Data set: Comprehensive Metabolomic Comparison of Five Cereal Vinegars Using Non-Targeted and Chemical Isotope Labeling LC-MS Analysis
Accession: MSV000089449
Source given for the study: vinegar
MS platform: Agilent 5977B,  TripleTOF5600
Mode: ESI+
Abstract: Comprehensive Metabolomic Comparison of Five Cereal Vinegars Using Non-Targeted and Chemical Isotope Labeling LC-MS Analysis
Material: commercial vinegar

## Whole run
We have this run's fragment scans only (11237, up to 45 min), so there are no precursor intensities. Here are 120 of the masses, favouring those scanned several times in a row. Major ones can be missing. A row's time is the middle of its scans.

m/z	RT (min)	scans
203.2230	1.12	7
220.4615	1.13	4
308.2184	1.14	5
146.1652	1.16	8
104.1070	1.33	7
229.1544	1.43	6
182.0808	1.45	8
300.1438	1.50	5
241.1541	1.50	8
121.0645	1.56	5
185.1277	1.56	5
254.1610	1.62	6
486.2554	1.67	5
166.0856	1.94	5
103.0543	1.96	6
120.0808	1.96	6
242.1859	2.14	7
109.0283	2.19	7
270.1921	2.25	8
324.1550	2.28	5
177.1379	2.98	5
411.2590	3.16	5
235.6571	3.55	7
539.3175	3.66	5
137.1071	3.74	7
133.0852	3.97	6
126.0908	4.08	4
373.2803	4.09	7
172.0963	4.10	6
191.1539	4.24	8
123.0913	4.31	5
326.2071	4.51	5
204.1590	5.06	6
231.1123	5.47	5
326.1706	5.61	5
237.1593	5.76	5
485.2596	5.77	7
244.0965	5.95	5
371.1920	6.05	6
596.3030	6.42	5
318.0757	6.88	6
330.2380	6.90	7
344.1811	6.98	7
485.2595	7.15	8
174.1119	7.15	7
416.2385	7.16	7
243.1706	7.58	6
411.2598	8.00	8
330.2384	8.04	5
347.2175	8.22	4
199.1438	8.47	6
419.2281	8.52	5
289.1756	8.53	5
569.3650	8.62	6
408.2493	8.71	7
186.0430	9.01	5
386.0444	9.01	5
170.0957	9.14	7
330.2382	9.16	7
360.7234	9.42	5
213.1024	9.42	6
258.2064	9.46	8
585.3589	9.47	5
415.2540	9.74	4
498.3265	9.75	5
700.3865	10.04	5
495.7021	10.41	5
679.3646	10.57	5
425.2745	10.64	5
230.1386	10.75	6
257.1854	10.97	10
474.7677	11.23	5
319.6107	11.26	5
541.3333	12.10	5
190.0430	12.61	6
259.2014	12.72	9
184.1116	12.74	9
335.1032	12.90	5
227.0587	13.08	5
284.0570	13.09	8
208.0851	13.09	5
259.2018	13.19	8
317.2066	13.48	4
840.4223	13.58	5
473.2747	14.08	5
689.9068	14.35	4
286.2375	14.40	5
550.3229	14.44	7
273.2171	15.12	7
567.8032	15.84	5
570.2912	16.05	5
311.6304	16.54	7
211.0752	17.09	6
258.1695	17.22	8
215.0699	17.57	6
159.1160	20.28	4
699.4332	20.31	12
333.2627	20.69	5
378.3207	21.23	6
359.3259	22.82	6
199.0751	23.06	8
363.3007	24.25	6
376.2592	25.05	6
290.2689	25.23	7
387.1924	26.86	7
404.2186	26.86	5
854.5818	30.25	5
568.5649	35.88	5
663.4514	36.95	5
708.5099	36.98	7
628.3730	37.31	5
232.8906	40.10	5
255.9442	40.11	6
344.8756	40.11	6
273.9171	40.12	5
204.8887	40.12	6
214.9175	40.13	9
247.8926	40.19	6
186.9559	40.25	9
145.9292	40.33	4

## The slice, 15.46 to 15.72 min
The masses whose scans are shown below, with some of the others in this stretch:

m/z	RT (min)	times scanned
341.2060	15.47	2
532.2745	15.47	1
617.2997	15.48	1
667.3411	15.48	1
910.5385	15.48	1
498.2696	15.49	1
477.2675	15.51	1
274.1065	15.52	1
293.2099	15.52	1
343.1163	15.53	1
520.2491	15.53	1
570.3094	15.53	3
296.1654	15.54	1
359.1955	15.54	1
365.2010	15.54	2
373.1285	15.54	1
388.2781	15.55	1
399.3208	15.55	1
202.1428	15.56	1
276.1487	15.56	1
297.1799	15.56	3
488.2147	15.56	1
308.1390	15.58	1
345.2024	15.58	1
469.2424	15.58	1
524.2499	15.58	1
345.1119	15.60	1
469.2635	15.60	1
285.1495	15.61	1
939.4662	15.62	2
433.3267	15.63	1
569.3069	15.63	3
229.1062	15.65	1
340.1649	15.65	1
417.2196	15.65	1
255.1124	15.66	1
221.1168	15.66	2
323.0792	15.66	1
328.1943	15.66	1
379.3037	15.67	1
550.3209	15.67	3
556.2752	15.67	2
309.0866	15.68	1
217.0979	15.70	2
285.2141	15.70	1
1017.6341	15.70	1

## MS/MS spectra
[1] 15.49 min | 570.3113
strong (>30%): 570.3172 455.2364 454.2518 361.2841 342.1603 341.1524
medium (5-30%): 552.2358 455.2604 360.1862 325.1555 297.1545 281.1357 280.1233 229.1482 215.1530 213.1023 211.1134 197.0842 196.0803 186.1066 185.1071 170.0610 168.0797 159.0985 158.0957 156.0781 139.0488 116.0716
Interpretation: C29H41N6O6+; most likely C29H40N6O6 as [M+H]+. No structure assigned. What was isolated is the M+1 isotope of that ion.

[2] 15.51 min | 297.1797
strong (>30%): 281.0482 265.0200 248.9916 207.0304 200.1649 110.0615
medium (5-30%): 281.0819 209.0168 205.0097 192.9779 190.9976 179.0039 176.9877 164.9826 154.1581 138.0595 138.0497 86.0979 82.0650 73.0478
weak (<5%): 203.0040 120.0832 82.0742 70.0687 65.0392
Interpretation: Reads as siloxane background ion.

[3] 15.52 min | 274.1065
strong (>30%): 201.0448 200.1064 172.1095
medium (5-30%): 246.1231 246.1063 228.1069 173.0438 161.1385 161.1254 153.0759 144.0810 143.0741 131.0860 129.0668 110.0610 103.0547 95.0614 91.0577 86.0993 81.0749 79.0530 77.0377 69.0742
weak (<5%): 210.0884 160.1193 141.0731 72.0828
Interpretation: Tentative composition C15H16NO4+. Some main peaks are unassigned, so the spectrum may be mixed.

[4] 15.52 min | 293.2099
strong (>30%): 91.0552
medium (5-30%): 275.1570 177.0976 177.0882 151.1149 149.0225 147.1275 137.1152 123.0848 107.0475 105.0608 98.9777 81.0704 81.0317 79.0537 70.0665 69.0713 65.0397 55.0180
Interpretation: Tentative composition C18H29O3+. This spectrum alone may not be enough to confirm it.
Fragment ions: m/z 55.0180 C3H3O+ | m/z 65.0397 C5H5+ | m/z 79.0537 C6H7+ | m/z 81.0704 C6H9+ | m/z 91.0552 C7H7+

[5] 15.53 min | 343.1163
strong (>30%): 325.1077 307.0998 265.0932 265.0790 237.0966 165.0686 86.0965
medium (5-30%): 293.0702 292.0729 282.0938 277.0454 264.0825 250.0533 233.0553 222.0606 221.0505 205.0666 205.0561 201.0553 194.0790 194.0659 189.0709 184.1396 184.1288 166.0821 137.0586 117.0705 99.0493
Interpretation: Precursor loses H2O to 325.1077. By mass alone: 117.0705 C9H9+, 86.0965 C5H12N+. No formula scored well. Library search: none.

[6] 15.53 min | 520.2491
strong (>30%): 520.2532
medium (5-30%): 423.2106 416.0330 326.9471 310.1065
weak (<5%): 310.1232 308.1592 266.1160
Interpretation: Tentative composition C26H35N5NaO5+. This ion alone may not settle the call.

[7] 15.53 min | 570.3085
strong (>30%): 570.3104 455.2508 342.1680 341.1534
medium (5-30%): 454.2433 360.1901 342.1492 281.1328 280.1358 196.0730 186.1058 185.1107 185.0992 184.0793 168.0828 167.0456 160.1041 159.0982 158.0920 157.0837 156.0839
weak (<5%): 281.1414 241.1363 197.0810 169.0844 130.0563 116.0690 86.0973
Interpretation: C29H41N6O6+; most likely C29H40N6O6 as [M+H]+. No structure assigned. What was isolated is the M+1 isotope of that ion.

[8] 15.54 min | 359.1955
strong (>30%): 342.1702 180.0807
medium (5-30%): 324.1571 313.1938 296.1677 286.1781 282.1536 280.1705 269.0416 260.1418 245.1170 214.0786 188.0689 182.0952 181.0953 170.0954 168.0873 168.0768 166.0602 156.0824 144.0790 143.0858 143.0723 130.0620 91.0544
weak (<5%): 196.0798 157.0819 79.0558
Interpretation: Tentative composition C20H27N2O4+. This scan alone may not settle the call.
Fragment ions: m/z 91.0544 C7H7+ | m/z 143.0858 C11H11+ | m/z 180.0807 C13H10N+ | m/z 214.0786 C17H10+• | m/z 245.1170 C15H17O3+ | m/z 260.1418 C16H20O3+• | m/z 280.1705 C19H22NO+ | m/z 342.1702 C20H24NO4+

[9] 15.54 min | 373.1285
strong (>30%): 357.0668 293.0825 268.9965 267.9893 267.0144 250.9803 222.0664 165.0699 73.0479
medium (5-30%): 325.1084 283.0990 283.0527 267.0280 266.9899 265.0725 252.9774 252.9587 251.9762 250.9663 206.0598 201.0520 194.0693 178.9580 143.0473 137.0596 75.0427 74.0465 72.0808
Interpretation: Tentative composition C20H21O7+. This scan alone may not settle the call. Some main peaks are unassigned, so the spectrum may be mixed.

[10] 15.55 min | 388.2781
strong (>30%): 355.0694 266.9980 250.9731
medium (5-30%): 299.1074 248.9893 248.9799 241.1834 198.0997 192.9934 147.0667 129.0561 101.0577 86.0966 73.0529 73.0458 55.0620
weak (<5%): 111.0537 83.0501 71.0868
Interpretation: Reads as siloxane background ion.

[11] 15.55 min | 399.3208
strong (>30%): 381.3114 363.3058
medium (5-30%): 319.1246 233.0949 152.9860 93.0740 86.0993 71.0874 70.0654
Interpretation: Precursor loses H2O to 381.3114. By mass alone: 70.0654 C4H8N+. No formula scored well. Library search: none.

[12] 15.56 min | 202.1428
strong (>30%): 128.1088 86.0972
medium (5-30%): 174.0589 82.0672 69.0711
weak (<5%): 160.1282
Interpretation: C10H20NO3+; most likely C10H19NO3 as [M+H]+. No structure assigned. This scan alone may not settle the call.
Fragment ions: m/z 86.0972 C5H12N+
Ranked candidates for C10H19NO3 [M+H]+: 3-methyl-2-(2-methylpropanoylamino)pentanoic acid, CCC(C)C(NC(=O)C(C)C)C(=O)O (13%) | ethyl (2S,3S)-2-acetamido-3-methylpentanoate, CCOC(=O)C(NC(C)=O)C(C)CC (4%) | ethyl (2S)-2-acetamido-4-methylpentanoate, CCOC(=O)C(CC(C)C)NC(C)=O (3%) | something else (80%)

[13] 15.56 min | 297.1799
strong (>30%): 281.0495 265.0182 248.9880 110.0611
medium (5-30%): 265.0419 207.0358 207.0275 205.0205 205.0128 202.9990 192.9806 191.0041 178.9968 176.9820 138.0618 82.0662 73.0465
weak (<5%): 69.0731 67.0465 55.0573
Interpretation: Reads as siloxane background ion.

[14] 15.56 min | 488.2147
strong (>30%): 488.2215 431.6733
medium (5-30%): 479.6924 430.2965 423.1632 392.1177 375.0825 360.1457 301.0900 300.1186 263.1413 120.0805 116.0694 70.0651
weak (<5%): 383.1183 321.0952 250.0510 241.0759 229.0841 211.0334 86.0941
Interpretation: By mass alone: 120.0805 C8H10N+, 70.0651 C4H8N+. No formula scored well. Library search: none.

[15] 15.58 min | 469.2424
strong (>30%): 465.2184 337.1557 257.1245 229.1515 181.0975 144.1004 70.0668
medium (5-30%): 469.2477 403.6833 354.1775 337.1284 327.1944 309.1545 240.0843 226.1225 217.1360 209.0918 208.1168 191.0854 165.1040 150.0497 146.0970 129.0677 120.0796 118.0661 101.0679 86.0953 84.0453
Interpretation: By mass alone: 146.0970 C10H12N+, 118.0661 C8H8N+, 84.0453 C4H6NO+. No formula scored well. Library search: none.

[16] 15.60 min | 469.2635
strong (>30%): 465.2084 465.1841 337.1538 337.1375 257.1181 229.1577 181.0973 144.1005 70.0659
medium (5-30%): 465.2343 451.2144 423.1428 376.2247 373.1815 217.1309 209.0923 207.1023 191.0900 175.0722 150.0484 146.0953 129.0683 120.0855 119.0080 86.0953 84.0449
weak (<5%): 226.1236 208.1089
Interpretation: By mass alone: 84.0449 C4H6NO+, 70.0659 C4H8N+. No formula scored well. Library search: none.

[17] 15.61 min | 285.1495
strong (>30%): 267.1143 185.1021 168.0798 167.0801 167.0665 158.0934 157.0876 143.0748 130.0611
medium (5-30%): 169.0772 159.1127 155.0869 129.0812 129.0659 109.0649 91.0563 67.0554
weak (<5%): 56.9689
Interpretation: By mass alone: 155.0869 C12H11+, 67.0554 C5H7+. No formula scored well. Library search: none.

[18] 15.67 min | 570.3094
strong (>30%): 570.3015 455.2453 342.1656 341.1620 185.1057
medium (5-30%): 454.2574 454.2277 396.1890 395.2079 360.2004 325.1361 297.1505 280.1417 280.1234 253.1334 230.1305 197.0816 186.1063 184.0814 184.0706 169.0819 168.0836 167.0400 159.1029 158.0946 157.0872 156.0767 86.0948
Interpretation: C29H41N6O6+; most likely C29H40N6O6 as [M+H]+. No structure assigned. What was isolated is the M+1 isotope of that ion.

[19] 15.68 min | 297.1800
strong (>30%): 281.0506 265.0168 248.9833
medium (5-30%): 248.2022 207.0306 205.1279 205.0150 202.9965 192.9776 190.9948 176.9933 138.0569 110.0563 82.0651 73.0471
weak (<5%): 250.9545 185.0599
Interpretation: Reads as siloxane background ion.

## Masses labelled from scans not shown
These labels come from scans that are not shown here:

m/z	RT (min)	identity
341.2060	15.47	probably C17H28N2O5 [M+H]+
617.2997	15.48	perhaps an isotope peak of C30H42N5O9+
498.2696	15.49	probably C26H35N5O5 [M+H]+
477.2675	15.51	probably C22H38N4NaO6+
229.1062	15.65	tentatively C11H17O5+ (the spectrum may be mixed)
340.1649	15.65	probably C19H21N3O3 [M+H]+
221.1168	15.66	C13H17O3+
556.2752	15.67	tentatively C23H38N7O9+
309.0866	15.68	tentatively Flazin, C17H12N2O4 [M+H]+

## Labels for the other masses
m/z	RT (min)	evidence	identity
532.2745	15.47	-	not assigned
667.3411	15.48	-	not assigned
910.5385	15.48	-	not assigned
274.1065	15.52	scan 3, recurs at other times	tentatively C15H16NO4+ (the spectrum may be mixed) (perhaps background, or a peak's tail)
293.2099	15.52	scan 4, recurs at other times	tentatively C18H29O3+ (perhaps background, or a peak's tail)
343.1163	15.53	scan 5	not assigned
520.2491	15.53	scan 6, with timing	probably [M+Na]+ of the molecule that gives 498.2696 (C26H35N5O5)
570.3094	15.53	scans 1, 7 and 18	perhaps an isotope peak of C29H41N6O6+
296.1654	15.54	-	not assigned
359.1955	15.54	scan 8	tentatively C20H27N2O4+
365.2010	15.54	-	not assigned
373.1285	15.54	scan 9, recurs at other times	tentatively C20H21O7+ (the spectrum may be mixed) (perhaps background, or a peak's tail)
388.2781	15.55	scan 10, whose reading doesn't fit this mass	not assigned
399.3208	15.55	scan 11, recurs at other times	not assigned (perhaps background, or a peak's tail)
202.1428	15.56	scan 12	probably C10H19NO3 [M+H]+
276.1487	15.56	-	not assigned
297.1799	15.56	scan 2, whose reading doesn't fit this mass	not assigned
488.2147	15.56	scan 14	not assigned
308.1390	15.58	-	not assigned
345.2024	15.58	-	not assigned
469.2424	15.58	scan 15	not assigned
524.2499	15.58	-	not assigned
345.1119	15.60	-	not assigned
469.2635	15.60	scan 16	not assigned
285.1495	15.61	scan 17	not assigned
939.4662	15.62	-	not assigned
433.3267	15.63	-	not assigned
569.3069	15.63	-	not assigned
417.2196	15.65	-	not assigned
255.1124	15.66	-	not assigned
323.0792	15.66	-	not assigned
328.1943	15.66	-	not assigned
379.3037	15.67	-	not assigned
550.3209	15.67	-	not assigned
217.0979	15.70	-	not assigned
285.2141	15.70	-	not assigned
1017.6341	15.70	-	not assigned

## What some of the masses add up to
- At 15.49 min, 2 masses probably come from one molecule, C26H35N5O5: 498.2696 [M+H]+ and 520.2491 [M+Na]+.